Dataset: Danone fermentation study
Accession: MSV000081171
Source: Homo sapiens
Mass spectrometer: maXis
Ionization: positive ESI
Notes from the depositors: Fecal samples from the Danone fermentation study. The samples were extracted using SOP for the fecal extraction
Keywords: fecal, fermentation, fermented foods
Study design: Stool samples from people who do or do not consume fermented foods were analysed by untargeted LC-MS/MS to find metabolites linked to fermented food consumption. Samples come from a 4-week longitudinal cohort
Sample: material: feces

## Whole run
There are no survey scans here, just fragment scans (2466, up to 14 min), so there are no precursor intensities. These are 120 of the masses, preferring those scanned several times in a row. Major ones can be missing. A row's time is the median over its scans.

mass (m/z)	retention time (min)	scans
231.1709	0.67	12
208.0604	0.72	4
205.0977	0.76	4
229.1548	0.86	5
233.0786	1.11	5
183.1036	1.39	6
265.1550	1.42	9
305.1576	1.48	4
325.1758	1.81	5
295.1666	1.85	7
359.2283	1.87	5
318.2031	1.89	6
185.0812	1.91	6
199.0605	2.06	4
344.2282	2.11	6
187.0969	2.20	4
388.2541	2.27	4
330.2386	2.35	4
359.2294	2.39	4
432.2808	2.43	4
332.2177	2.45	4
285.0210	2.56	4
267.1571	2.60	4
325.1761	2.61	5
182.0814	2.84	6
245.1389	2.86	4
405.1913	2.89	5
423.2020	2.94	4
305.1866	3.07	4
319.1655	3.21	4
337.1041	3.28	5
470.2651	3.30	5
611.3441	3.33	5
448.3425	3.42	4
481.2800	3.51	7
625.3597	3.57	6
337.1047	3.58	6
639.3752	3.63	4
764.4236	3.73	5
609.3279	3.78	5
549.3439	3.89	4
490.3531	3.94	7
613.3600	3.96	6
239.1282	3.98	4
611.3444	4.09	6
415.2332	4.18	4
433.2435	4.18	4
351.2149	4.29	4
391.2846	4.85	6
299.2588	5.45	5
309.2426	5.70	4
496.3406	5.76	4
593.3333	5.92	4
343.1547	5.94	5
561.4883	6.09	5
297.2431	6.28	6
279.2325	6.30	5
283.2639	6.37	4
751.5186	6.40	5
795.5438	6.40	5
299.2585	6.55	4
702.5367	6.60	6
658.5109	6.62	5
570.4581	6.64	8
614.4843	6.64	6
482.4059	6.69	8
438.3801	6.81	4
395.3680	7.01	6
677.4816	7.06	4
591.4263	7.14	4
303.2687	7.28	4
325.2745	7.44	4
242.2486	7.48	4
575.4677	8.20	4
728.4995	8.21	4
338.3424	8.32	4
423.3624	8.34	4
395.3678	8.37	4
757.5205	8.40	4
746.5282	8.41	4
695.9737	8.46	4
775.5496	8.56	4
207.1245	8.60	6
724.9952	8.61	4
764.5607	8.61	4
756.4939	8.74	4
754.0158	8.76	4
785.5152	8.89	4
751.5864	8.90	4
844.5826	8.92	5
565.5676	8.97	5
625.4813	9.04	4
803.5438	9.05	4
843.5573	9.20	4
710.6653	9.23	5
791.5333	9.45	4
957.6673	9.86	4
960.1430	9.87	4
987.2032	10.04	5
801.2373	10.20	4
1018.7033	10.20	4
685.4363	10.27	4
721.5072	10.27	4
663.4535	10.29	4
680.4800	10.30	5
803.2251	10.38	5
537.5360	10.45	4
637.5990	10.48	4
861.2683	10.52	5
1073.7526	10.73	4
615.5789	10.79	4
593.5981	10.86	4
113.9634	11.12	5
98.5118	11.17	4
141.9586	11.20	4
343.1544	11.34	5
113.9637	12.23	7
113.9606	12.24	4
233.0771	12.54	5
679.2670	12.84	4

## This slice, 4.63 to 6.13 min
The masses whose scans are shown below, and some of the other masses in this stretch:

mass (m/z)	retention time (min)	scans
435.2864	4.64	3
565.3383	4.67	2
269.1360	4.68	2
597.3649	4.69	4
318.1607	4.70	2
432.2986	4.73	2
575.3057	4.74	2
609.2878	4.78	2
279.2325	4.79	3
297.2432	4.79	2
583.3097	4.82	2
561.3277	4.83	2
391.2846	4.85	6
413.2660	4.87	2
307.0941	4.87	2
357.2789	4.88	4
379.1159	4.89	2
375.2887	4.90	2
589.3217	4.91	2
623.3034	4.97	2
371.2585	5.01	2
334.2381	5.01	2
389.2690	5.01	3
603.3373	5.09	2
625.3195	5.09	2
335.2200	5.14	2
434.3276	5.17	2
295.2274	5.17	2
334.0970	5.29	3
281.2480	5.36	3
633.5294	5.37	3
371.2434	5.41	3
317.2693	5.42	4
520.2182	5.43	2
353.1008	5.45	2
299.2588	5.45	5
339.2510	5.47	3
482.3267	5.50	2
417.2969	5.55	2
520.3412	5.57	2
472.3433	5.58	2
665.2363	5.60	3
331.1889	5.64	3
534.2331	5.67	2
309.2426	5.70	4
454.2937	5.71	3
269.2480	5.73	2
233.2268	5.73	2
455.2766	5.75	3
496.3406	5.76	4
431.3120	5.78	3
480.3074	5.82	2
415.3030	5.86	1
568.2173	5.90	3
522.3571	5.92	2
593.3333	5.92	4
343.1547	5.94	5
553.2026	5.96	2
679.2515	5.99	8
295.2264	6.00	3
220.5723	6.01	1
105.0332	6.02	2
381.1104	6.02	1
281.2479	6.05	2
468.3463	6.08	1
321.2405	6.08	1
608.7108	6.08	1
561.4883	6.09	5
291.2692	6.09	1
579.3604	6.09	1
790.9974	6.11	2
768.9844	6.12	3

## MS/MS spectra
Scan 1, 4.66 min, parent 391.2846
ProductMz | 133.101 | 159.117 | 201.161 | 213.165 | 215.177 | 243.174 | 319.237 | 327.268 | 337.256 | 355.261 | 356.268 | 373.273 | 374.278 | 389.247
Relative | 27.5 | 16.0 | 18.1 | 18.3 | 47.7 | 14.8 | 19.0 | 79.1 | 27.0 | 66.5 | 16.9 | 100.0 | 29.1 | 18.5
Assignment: Composition C24H39O4+; not identified further. This scan alone may not settle the call.

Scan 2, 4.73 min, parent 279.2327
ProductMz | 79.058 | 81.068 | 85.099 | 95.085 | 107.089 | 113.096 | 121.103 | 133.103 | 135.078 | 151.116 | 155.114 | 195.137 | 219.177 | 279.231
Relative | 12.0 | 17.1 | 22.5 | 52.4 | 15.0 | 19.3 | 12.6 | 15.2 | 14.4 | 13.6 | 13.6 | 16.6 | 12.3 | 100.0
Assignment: Composition C18H31O2+; not identified further.

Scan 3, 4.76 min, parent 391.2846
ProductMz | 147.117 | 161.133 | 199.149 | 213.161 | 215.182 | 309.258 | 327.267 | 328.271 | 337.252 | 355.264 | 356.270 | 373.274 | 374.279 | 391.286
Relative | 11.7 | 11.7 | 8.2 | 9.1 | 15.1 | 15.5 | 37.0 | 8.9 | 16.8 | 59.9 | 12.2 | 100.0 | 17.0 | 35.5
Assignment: Level 3: C24H38O4 | [M+H]+ | 12-Ketolithocholic acid or isomer | CC(CCC(=O)O)C1CCC2C3CCC4CC(O)CCC4(C)C3CC(=O)C12C.
Assigned peaks:
m/z 147.117 C11H15+
m/z 161.133 C12H17+
m/z 199.149 C15H19+ (C9H20O4 lost)
m/z 309.258 C23H33+
m/z 327.267 C23H35O+ (CH2O2 + H2O lost)
m/z 337.252 C24H33O+ (3 H2O lost)
m/z 355.264 C24H35O2+ (2 H2O lost)
m/z 373.274 C24H37O3+ (H2O lost)
m/z 391.286 C24H39O4+ precursor

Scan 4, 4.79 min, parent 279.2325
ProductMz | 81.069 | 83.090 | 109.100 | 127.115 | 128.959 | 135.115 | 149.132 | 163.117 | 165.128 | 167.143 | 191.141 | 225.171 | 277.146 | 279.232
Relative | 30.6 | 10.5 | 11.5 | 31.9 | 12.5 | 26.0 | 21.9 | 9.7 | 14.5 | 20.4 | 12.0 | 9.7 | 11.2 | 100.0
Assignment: Composition C18H31O2+; not identified further.

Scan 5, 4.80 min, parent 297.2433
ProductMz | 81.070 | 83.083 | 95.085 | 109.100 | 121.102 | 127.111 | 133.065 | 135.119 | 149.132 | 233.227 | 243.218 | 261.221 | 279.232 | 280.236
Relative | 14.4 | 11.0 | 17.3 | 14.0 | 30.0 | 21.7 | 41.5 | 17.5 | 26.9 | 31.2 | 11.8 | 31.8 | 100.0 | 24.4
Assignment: Composition C18H33O3+; not identified further.
Assigned peaks:
m/z 81.070 C6H9+
m/z 95.085 C7H11+
m/z 121.102 C9H13+ (C9H20O3 lost)
m/z 127.111 C8H15O+ (C10H18O2 lost)
m/z 133.065 C9H9O+
m/z 149.132 C11H17+ (C7H16O3 lost)
m/z 261.221 C18H29O+ (2 H2O lost)
m/z 279.232 C18H31O2+ (H2O lost)

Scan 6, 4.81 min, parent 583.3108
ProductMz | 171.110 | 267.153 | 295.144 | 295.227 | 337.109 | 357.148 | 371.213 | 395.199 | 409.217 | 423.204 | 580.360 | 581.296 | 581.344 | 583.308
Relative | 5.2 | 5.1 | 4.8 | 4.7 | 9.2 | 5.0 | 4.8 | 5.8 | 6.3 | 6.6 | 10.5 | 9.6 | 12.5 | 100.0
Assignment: Ion formula probably C28H48NaO11+. This ion alone may not settle the call.

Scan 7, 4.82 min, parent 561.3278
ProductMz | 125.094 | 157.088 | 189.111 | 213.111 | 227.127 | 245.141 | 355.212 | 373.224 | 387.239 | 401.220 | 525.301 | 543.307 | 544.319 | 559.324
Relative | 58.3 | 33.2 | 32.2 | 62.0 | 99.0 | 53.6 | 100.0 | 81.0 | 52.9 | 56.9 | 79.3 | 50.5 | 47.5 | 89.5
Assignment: Ion formula probably C28H49O11+. This scan alone may not settle the call.

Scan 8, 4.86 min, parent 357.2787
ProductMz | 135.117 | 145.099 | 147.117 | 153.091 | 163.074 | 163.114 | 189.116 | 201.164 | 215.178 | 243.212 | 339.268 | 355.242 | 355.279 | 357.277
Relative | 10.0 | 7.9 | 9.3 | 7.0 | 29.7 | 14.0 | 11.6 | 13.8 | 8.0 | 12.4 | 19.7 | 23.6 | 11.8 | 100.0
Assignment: Ion formula probably C24H37O2+.

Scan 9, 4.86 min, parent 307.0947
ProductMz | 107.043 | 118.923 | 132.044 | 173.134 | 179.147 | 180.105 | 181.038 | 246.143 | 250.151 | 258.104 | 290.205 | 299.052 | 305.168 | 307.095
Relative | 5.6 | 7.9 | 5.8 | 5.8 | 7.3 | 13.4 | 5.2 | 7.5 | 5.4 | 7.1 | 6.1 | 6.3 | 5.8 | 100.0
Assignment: Ion formula probably C17H16NaO4+. This scan alone may not settle the call.

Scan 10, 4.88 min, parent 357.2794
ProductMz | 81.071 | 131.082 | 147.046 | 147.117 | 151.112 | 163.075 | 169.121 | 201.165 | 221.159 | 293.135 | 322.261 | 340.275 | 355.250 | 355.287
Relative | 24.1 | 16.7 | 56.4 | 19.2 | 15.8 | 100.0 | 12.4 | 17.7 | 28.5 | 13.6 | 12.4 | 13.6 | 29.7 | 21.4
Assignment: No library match. Formula: undetermined. Fragments with one fitting formula: 151.112 C10H15O+, 147.117 C11H15+.

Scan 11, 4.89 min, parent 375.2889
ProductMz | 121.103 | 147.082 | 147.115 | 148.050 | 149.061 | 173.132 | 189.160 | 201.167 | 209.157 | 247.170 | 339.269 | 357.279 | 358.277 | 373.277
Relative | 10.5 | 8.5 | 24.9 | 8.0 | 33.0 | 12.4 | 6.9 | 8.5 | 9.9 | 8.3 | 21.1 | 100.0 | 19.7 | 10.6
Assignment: C24H39O3+; most likely C24H38O3 as [M+H]+. No structure assigned.
Assigned peaks:
m/z 173.132 C13H17+
m/z 247.170 C16H23O2+ (C8H16O lost)
m/z 339.269 C24H35O+ (2 H2O lost)
m/z 357.279 C24H37O2+ (H2O lost)

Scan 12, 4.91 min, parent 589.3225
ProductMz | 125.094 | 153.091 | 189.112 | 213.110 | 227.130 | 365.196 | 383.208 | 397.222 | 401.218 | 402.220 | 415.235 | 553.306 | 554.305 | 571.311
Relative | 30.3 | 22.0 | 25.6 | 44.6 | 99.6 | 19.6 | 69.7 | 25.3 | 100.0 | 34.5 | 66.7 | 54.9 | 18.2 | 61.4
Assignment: Composition C29H49O12+; not identified further. This scan alone may not settle the call.

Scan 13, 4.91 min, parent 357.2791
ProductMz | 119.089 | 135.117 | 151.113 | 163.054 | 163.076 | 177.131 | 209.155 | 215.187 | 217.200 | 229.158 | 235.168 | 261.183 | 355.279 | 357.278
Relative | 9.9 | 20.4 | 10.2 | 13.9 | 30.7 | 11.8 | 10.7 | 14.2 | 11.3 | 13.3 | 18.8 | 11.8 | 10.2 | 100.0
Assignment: Composition C24H37O2+; not identified further.

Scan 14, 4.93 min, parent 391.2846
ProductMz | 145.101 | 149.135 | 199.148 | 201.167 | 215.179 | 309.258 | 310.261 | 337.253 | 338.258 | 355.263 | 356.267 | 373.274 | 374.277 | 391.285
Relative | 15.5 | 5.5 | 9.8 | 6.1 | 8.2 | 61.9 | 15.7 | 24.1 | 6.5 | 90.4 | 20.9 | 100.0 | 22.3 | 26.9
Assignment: C24H38O4, seen as [M+H]+. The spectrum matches 12-Ketolithocholic acid, CC(CCC(=O)O)C1CCC2C3CCC4CC(O)CCC4(C)C3CC(=O)C12C (MSI level 2).
Assigned peaks:
m/z 145.101 C11H13+
m/z 199.148 C15H19+ (C9H20O4 lost)
m/z 215.179 C16H23+ (C8H16O4 lost)
m/z 309.258 C23H33+
m/z 337.253 C24H33O+ (3 H2O lost)
m/z 355.263 C24H35O2+ (2 H2O lost)
m/z 373.274 C24H37O3+ (H2O lost)
m/z 391.285 C24H39O4+ precursor

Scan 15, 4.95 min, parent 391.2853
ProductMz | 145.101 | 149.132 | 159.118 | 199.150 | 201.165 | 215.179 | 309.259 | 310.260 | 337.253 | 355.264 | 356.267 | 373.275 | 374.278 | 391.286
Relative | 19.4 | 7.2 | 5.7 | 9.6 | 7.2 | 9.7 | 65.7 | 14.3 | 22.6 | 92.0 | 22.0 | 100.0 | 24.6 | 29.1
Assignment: Neutral formula C24H38O4 ([M+H]+); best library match 12-Ketolithocholic acid, SMILES CC(CCC(=O)O)C1CCC2C3CCC4CC(O)CCC4(C)C3CC(=O)C12C.
Assigned peaks:
m/z 145.101 C11H13+
m/z 149.132 C11H17+
m/z 215.179 C16H23+ (C8H16O4 lost)
m/z 309.259 C23H33+
m/z 337.253 C24H33O+ (3 H2O lost)
m/z 355.264 C24H35O2+ (2 H2O lost)
m/z 373.275 C24H37O3+ (H2O lost)
m/z 391.286 C24H39O4+ precursor

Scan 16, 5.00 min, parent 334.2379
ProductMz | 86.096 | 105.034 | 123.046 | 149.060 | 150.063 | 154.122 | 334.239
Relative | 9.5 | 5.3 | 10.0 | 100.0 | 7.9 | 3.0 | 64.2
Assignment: Composition C20H32NO3+; not identified further.
Assigned peaks:
m/z 86.096 C5H12N+
m/z 105.034 C7H5O+
m/z 149.060 C9H9O2+ (C11H23NO lost)
m/z 334.239 C20H32NO3+ precursor

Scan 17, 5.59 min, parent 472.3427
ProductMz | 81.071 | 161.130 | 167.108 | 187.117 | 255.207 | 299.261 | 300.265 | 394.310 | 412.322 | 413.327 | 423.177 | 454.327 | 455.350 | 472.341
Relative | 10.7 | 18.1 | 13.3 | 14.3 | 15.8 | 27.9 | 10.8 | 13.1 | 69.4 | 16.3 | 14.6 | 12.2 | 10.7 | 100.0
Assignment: Composition C29H46NO4+; not identified further.

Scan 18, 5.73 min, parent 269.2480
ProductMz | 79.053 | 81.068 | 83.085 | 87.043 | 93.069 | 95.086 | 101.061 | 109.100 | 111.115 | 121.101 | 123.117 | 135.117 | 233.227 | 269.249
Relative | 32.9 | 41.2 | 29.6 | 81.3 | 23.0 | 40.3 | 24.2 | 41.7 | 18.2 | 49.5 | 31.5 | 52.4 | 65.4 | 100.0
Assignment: Composition C17H33O2+; not identified further.
Assigned peaks:
m/z 83.085 C6H11+ (C11H22O2 lost)
m/z 87.043 C4H7O2+ (C13H26 lost)
m/z 93.069 C7H9+
m/z 95.086 C7H11+ (C10H22O2 lost)
m/z 101.061 C5H9O2+ (C12H24 lost)
m/z 109.100 C8H13+ (C9H20O2 lost)
m/z 121.101 C9H13+
m/z 123.117 C9H15+ (C8H18O2 lost)
m/z 135.117 C10H15+
m/z 233.227 C17H29+ (2 H2O lost)
m/z 269.249 C17H33O2+ precursor

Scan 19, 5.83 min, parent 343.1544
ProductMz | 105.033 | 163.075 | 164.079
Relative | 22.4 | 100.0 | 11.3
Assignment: Likely Di(propylene glycol) dibenzoate, CC(COCC(C)OC(=O)c1ccccc1)OC(=O)c1ccccc1 or a close isomer (C20H22O5, [M+H]+). Class: Benzene and substituted derivatives.
Assigned peaks:
m/z 105.033 C7H5O+
m/z 163.075 C10H11O2+ (C10H12O3 lost)
Candidates for C20H22O5 [M+H]+, with the chance of each:
Di(propylene glycol) dibenzoate, CC(COCC(C)OC(=O)c1ccccc1)OC(=O)c1ccccc1, p=34%
2-(2-benzoyloxypropoxy)propyl benzoate, CC(COC(=O)c1ccccc1)OCC(C)OC(=O)c1ccccc1, p=11%
3-(3-benzoyloxypropoxy)propyl benzoate, O=C(OCCCOCCCOC(=O)c1ccccc1)c1ccccc1, p=10%
2-(1-benzoyloxypropan-2-yloxy)propyl benzoate, CC(COC(=O)c1ccccc1)OC(C)COC(=O)c1ccccc1, p=9%
something else, p=36%

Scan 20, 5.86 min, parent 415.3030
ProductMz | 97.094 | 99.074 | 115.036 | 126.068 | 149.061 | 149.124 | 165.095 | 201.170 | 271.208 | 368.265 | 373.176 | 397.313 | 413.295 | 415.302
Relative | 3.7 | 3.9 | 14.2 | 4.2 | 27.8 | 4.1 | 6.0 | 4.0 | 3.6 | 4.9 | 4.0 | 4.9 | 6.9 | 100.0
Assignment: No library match. Formula: undetermined.

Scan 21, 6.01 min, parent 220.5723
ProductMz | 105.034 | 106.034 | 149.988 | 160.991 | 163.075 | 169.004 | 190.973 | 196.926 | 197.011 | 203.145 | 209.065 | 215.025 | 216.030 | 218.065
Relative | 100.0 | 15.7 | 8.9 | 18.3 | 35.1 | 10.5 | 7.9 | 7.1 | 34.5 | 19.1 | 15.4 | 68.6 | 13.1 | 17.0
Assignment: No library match. Formula: undetermined.

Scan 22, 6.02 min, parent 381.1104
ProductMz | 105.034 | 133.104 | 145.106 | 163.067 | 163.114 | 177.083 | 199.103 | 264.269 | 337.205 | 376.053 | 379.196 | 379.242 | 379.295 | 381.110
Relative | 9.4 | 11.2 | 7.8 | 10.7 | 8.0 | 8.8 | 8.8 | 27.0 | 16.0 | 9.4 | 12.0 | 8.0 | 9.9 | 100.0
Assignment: Elutes with scan 19, and together they fit one molecule, C20H22O5, as [M+H]+ there and [M+K]+ here. Going by this scan only: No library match. Formula: undetermined.

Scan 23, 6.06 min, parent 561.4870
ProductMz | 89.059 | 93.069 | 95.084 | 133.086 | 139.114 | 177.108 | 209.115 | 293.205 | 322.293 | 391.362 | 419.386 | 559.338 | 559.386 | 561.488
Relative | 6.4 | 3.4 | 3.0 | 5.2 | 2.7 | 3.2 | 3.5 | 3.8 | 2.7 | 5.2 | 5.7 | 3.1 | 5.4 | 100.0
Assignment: Ion formula probably C36H65O4+. This scan alone may not settle the call.

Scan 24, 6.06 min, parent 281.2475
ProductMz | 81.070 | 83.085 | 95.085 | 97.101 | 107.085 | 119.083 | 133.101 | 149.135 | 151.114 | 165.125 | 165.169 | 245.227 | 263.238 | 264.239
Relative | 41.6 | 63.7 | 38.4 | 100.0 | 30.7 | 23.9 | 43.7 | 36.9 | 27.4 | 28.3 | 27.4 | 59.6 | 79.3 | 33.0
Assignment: A weak lead: FA 18:2, C18H32O2, [M+H]+.

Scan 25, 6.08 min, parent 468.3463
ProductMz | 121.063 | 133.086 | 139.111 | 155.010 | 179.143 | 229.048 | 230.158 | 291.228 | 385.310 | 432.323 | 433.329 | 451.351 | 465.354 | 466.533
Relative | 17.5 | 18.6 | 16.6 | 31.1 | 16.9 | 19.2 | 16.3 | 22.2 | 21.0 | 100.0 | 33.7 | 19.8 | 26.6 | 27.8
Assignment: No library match. Formula: undetermined. Mass differences fit 2 H2O to 432.323. Fragments with one fitting formula: 133.086 C6H13O3+.

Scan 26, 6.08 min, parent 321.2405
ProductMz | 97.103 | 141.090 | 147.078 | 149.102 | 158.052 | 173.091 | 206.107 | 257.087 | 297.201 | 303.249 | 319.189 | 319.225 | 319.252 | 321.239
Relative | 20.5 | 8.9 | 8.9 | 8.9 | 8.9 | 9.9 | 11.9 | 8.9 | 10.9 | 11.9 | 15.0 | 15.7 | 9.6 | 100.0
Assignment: Ion formula probably C18H34NaO3+. This scan alone may not settle the call.

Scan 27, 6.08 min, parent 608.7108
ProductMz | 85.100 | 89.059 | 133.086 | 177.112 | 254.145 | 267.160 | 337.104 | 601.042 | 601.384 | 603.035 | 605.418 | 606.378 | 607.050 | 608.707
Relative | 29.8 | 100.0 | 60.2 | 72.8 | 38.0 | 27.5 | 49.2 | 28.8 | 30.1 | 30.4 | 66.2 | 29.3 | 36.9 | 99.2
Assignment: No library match. Formula: undetermined. Fragments with one fitting formula: 133.086 C6H13O3+.

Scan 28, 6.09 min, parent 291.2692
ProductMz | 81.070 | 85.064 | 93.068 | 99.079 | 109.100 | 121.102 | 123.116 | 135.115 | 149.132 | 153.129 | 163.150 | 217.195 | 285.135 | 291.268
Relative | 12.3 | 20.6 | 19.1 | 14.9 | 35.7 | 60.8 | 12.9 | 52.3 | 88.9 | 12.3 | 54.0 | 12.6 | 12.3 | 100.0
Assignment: Composition C20H35O+; not identified further.

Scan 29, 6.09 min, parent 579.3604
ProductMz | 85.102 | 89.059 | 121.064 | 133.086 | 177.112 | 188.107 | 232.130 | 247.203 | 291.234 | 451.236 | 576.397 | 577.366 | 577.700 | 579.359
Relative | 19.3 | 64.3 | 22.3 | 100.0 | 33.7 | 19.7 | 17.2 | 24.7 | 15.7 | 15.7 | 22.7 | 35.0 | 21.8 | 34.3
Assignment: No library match. Formula: undetermined. Fragments with one fitting formula: 85.102 C6H13+.

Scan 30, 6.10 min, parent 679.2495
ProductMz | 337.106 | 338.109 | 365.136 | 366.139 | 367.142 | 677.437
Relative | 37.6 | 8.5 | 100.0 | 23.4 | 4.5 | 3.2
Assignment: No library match. Formula candidates: C27H43N4O14S+ 0.25.

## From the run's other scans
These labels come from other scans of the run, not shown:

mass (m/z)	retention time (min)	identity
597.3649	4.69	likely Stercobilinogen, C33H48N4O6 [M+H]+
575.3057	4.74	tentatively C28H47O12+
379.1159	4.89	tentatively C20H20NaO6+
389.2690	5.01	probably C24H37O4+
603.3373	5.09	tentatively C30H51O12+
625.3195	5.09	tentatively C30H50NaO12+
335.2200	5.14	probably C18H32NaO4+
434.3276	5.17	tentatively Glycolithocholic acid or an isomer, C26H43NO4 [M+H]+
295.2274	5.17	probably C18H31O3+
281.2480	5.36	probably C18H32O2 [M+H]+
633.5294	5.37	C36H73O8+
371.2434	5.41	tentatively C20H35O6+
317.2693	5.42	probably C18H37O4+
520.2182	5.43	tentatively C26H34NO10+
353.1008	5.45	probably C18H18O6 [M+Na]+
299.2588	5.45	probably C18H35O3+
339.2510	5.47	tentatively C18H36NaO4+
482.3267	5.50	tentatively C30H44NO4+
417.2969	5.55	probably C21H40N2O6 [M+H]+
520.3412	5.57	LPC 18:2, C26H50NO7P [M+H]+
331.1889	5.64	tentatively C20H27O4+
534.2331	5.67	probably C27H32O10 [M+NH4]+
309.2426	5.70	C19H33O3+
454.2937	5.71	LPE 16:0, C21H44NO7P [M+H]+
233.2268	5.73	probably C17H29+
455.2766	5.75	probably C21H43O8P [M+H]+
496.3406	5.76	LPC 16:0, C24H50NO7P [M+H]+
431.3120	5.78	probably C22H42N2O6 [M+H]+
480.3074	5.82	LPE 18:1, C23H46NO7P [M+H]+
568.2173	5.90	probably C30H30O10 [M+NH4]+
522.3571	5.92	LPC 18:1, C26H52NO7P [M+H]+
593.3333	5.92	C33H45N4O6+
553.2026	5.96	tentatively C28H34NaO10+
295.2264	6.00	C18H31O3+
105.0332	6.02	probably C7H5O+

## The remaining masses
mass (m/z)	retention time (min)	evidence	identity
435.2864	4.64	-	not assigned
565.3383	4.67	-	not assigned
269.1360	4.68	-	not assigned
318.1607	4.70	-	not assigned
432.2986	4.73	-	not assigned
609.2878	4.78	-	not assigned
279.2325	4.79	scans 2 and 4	probably C18H31O2+
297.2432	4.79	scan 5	C18H33O3+
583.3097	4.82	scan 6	tentatively C28H48NaO11+
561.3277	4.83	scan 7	tentatively C28H49O11+
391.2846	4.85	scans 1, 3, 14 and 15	putatively 12-Ketolithocholic acid, C24H38O4 [M+H]+
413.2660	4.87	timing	probably [M+Na]+ of the molecule that gives 391.2846 (putatively 12-Ketolithocholic acid)
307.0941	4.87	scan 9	tentatively C17H16NaO4+
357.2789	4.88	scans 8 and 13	tentatively C24H37O2+
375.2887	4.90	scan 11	probably C24H38O3 [M+H]+
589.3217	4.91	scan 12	probably C29H49O12+
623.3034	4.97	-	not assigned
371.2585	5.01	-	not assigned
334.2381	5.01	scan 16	C20H32NO3+
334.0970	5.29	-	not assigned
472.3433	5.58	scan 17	probably C29H46NO4+
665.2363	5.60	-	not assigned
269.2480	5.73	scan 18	C17H33O2+
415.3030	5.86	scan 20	not assigned
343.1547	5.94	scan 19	likely Di(propylene glycol) dibenzoate or an isomer, C20H22O5 [M+H]+, usually a lab contaminant
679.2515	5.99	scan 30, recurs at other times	not assigned (perhaps background, or a peak's tail)
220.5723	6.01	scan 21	not assigned
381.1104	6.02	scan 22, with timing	probably [M+K]+ of the molecule that gives 343.1547 (likely Di(propylene glycol) dibenzoate or an isomer), usually a lab contaminant
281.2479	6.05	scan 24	tentatively FA 18:2, C18H32O2 [M+H]+
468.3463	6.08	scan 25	not assigned
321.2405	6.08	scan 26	tentatively C18H34NaO3+
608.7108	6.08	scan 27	not assigned
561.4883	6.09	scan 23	tentatively C36H65O4+
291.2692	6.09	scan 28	probably C20H35O+
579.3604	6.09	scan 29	not assigned
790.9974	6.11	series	likely an ethoxylated polymer, in a series with steps of C2H4O
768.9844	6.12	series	likely an ethoxylated polymer, in a series with steps of C2H4O

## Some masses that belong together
- At 4.85 min, 2 masses probably come from one molecule, putatively 12-Ketolithocholic acid (C24H38O4): 391.2846 [M+H]+ and 413.2660 [M+Na]+.
- At 5.94 min, 2 masses probably come from one molecule, likely Di(propylene glycol) dibenzoate or an isomer (C20H22O5), usually a lab contaminant: 343.1547 [M+H]+ and 381.1104 [M+K]+.